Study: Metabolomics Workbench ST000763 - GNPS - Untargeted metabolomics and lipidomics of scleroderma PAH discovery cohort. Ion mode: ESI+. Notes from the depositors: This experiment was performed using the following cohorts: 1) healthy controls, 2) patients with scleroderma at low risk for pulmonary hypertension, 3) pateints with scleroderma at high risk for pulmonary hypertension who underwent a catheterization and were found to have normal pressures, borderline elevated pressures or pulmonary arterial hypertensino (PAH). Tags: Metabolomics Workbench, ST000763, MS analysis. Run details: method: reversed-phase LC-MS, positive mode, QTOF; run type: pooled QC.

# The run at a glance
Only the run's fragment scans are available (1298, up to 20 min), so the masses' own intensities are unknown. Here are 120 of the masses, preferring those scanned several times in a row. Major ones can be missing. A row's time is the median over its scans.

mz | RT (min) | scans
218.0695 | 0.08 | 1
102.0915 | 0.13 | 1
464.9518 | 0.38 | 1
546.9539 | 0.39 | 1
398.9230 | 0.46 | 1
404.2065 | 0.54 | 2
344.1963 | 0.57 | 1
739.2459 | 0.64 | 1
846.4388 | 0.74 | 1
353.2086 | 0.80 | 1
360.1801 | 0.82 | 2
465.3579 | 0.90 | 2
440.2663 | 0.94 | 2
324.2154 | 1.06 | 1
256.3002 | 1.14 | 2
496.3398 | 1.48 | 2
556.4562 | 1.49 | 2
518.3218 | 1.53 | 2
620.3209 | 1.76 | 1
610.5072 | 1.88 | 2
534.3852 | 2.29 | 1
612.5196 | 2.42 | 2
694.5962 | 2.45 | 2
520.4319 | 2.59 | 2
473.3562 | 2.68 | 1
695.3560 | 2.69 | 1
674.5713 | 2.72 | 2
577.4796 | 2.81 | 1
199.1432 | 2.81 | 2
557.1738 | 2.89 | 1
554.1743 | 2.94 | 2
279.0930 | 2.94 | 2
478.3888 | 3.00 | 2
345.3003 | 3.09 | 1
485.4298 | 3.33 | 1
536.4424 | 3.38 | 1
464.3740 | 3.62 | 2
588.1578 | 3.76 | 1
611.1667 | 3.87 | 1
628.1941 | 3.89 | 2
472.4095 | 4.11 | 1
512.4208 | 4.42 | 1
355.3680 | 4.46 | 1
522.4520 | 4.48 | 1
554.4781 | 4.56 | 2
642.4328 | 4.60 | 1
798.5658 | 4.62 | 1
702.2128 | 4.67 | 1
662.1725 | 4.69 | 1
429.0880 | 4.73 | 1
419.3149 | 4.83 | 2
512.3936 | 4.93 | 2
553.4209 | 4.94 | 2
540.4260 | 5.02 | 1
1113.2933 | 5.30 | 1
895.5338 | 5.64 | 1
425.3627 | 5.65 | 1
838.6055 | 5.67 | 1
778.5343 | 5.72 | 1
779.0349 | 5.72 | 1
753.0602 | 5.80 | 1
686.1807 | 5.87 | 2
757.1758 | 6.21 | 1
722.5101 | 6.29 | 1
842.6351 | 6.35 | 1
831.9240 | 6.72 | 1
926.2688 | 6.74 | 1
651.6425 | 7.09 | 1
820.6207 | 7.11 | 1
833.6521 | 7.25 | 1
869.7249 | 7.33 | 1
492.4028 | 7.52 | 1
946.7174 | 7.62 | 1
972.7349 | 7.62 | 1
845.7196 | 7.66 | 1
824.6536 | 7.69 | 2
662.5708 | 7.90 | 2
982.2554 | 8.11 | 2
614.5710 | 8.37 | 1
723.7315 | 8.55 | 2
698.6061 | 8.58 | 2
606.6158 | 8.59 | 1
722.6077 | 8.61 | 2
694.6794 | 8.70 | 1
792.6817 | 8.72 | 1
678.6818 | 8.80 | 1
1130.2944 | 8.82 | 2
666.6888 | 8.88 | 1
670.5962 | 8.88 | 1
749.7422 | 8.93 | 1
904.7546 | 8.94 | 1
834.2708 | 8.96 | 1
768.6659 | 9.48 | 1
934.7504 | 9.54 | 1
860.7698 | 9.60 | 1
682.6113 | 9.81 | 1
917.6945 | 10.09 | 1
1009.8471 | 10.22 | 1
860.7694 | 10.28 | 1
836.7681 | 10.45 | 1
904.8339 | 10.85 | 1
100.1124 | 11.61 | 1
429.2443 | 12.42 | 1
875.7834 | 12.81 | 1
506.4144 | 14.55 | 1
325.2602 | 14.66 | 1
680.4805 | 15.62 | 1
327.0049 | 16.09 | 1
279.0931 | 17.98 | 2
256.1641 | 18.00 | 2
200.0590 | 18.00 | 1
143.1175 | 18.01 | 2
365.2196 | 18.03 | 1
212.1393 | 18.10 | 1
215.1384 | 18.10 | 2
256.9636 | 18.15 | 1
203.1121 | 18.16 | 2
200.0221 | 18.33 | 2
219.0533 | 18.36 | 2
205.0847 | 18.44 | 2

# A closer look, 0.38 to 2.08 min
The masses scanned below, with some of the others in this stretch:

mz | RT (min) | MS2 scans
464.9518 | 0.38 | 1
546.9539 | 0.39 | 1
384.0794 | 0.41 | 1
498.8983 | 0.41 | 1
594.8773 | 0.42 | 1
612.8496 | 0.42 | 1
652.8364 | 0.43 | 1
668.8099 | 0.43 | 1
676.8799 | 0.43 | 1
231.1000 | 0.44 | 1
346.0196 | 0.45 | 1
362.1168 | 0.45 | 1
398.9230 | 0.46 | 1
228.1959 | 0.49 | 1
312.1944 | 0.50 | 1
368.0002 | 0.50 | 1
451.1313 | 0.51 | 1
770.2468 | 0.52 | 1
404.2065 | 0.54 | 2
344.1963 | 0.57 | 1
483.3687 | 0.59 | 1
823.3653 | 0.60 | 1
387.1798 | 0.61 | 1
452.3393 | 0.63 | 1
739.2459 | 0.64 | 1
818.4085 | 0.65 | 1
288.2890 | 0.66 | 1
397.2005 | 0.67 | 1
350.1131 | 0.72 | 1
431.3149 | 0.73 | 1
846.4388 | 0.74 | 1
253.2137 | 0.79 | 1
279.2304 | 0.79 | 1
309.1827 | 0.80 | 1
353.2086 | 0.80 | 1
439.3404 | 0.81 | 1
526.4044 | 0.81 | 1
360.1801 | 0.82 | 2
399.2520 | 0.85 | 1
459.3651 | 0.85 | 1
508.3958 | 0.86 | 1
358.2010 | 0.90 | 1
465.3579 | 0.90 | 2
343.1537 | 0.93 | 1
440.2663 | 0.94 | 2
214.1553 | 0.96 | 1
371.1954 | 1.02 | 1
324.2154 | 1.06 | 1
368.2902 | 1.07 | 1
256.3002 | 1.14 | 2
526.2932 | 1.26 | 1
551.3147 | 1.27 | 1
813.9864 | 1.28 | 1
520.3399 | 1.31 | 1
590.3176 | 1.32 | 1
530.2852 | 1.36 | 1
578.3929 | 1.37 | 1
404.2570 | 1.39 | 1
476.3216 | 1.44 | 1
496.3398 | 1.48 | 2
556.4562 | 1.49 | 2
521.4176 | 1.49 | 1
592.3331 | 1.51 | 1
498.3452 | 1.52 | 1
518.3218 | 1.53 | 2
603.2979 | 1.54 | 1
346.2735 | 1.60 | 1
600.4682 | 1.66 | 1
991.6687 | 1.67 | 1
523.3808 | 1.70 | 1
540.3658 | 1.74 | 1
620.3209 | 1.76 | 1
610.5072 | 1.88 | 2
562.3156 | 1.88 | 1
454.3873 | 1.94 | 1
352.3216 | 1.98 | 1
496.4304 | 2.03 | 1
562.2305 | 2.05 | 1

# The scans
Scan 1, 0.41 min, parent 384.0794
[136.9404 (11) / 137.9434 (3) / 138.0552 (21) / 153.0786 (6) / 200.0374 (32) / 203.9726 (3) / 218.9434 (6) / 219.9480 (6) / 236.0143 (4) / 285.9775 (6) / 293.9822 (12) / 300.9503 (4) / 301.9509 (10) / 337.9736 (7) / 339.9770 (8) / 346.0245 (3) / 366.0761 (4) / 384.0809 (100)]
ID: Low-mass fragments fit 138.0552 C7H8NO2+.

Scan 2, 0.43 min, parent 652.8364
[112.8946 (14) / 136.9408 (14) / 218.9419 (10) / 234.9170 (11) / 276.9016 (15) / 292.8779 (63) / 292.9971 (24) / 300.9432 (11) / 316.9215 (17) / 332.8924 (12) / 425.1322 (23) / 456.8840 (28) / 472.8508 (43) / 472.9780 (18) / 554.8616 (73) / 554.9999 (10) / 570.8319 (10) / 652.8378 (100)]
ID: Likely inorganic or metal-containing ion.

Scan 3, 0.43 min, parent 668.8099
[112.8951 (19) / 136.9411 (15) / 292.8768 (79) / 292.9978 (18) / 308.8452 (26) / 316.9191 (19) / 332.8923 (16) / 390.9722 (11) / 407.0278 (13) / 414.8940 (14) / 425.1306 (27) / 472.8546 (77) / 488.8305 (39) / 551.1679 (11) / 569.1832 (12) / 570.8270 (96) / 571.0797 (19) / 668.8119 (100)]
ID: Likely inorganic or metal-containing ion.

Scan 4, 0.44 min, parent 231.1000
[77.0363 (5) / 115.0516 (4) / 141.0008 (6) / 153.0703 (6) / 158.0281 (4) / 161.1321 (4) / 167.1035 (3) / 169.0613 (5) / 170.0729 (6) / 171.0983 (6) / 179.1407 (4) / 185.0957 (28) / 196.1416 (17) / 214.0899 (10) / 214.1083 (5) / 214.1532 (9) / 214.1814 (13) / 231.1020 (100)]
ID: Best ion formula, uncertain: C14H15O3+. A better scan would help confirm this.

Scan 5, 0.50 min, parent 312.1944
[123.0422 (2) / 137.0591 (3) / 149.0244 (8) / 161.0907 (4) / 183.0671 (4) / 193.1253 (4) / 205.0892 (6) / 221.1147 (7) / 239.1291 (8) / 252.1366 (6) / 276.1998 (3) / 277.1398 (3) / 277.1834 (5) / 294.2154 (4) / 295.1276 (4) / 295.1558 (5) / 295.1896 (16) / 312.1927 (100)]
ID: Unknown.

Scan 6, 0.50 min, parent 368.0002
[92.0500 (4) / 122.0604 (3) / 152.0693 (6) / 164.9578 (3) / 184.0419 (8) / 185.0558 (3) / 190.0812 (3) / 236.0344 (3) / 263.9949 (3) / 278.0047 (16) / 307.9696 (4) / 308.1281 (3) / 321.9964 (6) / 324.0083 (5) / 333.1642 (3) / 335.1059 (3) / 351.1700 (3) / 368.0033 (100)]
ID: Mass differences fit CH2O2 to 321.9964. Low-mass fragments fit 122.0604 C7H8NO+, 92.0500 C6H6N+.

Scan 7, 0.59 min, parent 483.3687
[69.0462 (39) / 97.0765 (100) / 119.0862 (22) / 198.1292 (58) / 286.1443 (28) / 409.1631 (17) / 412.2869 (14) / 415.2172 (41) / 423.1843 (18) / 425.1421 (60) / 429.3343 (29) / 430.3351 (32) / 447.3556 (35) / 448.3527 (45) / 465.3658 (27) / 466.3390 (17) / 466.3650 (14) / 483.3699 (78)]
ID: Low-mass fragments fit 119.0862 C9H11+, 97.0765 C5H9N2+.

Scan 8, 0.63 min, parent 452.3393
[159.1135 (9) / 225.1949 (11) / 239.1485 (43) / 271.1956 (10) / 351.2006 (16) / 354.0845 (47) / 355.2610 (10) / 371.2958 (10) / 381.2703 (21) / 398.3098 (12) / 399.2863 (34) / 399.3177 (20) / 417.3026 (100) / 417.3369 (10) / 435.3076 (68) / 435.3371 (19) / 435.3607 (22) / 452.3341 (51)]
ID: Mass differences fit H2O + NH3 to 417.3026, 3 H2O to 398.3098.

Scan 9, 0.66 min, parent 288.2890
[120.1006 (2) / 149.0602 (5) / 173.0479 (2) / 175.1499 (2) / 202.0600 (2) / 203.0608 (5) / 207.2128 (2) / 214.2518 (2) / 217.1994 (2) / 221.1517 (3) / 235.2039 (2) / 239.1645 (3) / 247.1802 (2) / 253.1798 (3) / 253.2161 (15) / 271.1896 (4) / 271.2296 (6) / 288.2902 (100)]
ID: Unassigned.

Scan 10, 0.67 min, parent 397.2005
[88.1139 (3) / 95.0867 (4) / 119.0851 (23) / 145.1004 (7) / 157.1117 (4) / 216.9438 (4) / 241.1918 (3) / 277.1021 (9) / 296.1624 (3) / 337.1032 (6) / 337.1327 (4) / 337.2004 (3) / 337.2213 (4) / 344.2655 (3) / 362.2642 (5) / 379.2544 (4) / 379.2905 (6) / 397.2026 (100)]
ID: Best ion formula, uncertain: C24H29O5+.

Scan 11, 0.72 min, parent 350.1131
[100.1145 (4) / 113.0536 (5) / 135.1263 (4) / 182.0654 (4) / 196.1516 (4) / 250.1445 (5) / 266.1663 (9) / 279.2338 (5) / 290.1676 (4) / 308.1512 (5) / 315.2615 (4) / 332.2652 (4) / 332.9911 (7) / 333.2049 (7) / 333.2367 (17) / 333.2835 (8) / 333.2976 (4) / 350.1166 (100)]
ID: Not annotated.

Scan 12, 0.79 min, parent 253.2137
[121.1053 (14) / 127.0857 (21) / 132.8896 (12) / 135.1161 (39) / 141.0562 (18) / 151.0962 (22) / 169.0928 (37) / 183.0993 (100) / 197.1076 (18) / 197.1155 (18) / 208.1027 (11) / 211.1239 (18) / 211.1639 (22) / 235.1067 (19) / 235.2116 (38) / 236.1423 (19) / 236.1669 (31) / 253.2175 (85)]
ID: Unassigned.

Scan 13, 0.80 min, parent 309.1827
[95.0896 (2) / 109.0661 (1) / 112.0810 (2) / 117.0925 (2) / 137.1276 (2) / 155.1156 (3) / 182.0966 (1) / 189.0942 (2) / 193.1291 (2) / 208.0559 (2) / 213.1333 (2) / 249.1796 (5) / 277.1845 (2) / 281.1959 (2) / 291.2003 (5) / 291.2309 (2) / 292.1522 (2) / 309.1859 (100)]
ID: Not annotated.

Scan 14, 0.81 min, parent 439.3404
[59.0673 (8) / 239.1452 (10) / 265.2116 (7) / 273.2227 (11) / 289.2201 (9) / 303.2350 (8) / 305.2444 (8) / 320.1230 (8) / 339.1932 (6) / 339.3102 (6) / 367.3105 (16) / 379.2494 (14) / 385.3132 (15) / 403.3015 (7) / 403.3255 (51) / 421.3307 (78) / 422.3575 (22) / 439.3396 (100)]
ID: Best ion formula, uncertain: C26H47O5+.

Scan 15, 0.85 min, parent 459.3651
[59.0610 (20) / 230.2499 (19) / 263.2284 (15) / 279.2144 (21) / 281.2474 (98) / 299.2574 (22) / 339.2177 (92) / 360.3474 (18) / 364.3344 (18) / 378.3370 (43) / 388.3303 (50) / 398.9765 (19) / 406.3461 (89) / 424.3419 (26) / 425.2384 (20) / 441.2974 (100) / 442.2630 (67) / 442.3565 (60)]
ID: Low-mass fragments fit 59.0610 C2H7N2+.

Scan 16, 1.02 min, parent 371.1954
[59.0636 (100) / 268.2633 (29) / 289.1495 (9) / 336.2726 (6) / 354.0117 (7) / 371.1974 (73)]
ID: Best ion formula, uncertain: C21H27N2O4+. This ion alone may not settle the call. Some main peaks are unassigned, so the spectrum may be mixed.

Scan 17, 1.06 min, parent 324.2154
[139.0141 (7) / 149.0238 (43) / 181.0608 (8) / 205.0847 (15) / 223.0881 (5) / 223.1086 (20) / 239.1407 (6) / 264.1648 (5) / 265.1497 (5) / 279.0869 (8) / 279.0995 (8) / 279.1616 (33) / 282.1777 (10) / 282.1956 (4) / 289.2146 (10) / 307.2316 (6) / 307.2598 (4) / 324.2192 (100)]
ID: No annotation.

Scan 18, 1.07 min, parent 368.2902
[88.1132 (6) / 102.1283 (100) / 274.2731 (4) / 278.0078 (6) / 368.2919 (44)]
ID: Low-mass fragments fit 102.1283 C6H16N+. Candidate ion formulas, none certain: C20H38N3O3+ 0.29.

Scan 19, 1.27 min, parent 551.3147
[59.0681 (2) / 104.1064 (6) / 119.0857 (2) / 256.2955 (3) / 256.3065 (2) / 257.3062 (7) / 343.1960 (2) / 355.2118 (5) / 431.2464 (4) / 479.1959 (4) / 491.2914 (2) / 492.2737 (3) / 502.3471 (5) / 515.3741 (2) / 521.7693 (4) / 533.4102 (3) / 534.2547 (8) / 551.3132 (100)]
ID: Low-mass fragments fit 119.0857 C9H11+, 104.1064 C5H14NO+. Commonly read as 104.1064 (choline), though other structures fit.

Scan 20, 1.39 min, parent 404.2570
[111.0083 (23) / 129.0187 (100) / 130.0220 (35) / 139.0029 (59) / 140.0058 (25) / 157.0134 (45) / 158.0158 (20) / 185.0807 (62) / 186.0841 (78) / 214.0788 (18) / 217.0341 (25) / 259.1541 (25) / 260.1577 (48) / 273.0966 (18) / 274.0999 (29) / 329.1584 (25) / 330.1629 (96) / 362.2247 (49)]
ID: Low-mass fragments fit 129.0187 C5H5O4+, 111.0083 C5H3O3+.

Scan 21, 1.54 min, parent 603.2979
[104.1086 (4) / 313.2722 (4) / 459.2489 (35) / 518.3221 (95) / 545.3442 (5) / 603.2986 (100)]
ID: Candidate ion formulas, none certain: C32H42F3N4O2S+ 0.09.

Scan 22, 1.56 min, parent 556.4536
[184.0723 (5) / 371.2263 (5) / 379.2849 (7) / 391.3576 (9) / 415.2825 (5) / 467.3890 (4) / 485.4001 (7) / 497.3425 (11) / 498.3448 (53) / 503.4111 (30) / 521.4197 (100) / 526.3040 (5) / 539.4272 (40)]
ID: Best ion formula, uncertain: C32H62NO6+.
Peak assignments: 391.3576: C26H47O2+ (C6H15NO4 lost) | 467.3890: C32H51O2+ | 485.4001: C32H53O3+ | 503.4111: C32H55O4+ (2 H2O + NH3 lost) | 521.4197: C32H57O5+ (H2O + NH3 lost)
Structure candidates for C32H58O6 [M+NH4]+, most likely first: 13,20-dioxodotriacontanedioic acid, O=C(O)CCCCCCCCCCCC(=O)CCCCCCC(=O)CCCCCCCCCCCC(=O)O (34%) | none of these (66%)

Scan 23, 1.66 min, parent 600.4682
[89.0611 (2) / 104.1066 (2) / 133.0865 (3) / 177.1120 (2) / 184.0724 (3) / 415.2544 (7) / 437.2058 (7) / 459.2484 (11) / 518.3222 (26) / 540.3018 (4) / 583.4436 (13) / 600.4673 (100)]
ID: The ion is C30H66NO10+.

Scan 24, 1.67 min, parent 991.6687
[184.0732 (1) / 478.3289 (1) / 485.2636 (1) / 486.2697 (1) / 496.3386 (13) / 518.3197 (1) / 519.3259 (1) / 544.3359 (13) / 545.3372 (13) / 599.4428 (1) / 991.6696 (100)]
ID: Best ion formula, uncertain: C48H101N2O14P2+. This ion alone may not settle the call.

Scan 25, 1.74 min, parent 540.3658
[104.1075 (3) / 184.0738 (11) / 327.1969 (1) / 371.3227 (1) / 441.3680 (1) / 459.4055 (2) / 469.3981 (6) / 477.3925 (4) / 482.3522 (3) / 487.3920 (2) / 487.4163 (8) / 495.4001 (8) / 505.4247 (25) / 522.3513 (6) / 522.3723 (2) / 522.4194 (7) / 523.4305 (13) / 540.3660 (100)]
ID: Best ion formula, uncertain: C26H55NO8P+.

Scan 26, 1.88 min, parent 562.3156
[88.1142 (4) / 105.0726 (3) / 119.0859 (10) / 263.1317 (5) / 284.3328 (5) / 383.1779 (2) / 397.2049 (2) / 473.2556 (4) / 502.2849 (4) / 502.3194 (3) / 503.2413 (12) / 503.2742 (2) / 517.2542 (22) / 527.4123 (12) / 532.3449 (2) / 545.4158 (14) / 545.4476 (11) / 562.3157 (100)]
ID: Mass differences fit C3H9N to 503.2413. Low-mass fragments fit 119.0859 C9H11+.

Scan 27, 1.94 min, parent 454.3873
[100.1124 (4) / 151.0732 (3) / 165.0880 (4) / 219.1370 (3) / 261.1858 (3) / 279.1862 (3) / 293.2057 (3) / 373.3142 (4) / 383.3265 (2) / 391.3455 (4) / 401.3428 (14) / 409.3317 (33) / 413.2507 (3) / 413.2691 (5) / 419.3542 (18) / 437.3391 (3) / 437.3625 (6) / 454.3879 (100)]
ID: Mass differences fit NH3 to 437.3625, C2H7N to 409.3317. Candidate ion formulas, none certain: C27H52NO4+ 0.69. Under C27H52NO4+: assigned product ions: 437.3625 C27H49O4+, 419.3542 C27H47O3+, 409.3317 C25H45O4+, 401.3428 C27H45O2+, 100.1124 C6H14N+.

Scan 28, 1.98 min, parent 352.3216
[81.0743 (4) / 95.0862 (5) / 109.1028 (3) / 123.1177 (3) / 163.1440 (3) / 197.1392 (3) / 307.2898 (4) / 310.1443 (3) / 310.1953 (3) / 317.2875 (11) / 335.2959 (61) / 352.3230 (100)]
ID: Mass differences fit NH3 to 335.2959. Candidate ion formulas, none certain: C22H42NO2+ 0.92. Top candidate: [M+H]+ of C22H41NO2. Under C22H42NO2+: assigned ions: 335.2959 C22H39O2+, 123.1177 C9H15+, 95.0862 C7H11+.

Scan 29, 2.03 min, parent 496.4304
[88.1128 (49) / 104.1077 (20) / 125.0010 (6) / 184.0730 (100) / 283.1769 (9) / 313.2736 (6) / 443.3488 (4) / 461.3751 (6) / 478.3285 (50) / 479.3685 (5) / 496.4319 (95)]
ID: Low-mass fragments fit 104.1077 C5H14NO+, 88.1128 C5H14N+. Commonly read as 104.1077 (choline), though other structures fit.

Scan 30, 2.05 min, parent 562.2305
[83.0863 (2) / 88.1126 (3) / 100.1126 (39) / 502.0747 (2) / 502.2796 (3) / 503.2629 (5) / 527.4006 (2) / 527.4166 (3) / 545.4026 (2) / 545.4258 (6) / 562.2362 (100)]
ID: Low-mass fragments fit 100.1126 C6H14N+, 88.1126 C5H14N+, 83.0863 C6H11+.

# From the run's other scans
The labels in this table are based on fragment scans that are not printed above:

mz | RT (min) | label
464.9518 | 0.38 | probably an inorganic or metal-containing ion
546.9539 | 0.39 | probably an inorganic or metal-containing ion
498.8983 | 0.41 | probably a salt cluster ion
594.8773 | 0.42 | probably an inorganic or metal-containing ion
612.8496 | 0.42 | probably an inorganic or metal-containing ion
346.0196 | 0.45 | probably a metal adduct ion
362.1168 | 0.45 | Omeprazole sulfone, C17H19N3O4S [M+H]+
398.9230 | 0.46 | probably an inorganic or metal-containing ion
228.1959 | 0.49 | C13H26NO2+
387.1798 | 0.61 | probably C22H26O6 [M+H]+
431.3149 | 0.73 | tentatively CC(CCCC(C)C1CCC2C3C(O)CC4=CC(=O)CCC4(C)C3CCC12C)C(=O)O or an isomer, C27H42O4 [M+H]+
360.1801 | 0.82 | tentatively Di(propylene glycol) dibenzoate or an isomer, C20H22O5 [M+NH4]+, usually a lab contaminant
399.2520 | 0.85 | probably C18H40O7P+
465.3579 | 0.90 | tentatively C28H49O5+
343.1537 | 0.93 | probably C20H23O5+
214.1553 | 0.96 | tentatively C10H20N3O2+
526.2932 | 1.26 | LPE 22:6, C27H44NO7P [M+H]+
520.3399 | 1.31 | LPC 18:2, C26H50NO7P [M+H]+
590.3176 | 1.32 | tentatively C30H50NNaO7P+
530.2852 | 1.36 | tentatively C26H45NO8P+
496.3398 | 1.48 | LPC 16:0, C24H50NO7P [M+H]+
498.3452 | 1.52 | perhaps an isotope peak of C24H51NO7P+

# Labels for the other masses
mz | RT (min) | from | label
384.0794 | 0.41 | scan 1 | not assigned
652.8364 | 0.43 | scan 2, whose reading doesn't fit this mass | not assigned
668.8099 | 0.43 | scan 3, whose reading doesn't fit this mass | not assigned
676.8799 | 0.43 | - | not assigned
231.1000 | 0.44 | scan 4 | tentatively C14H15O3+
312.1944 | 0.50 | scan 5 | not assigned
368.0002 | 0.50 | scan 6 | not assigned
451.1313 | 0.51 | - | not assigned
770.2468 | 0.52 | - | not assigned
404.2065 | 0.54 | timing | probably [M+NH4]+ of the molecule that gives 387.1798 (C22H26O6)
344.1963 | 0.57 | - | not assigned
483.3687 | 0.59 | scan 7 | not assigned
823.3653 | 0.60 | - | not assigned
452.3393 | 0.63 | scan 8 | not assigned
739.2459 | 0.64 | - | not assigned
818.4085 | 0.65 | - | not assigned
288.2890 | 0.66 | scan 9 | not assigned
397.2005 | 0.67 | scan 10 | tentatively C24H29O5+
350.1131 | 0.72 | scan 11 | not assigned
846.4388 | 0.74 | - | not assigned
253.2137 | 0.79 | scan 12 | not assigned
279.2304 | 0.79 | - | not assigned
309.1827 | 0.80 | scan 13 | not assigned
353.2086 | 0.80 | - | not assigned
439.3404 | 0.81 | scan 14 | tentatively C26H47O5+
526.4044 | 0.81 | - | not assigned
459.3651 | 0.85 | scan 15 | not assigned
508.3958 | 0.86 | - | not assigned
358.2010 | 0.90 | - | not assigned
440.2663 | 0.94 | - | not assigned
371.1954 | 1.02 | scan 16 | tentatively C21H27N2O4+ (the spectrum may be mixed)
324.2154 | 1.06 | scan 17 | not assigned
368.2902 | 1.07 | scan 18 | not assigned
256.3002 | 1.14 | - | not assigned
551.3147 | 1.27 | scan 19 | not assigned
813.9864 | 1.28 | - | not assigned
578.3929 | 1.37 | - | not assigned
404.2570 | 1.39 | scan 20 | not assigned
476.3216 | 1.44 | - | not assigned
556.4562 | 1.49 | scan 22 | tentatively C32H62NO6+
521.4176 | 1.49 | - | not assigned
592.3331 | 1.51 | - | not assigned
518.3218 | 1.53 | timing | probably [M+Na]+ of the molecule that gives 496.3398 (LPC 16:0)
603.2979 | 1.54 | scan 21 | not assigned
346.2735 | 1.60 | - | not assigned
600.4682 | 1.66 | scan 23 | probably C30H66NO10+
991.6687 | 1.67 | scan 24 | tentatively C48H101N2O14P2+
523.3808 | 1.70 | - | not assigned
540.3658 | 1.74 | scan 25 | tentatively C26H55NO8P+
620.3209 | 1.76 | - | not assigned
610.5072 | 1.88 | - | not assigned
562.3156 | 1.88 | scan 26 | not assigned
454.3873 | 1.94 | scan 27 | not assigned
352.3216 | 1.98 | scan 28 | not assigned
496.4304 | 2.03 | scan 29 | not assigned
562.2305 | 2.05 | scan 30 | not assigned

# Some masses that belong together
- At 0.61 min, 2 masses probably come from one molecule, C22H26O6: 387.1798 [M+H]+ and 404.2065 [M+NH4]+.
- At 1.48 min, 2 masses probably come from one molecule, LPC 16:0 (C24H50NO7P): 496.3398 [M+H]+ and 518.3218 [M+Na]+.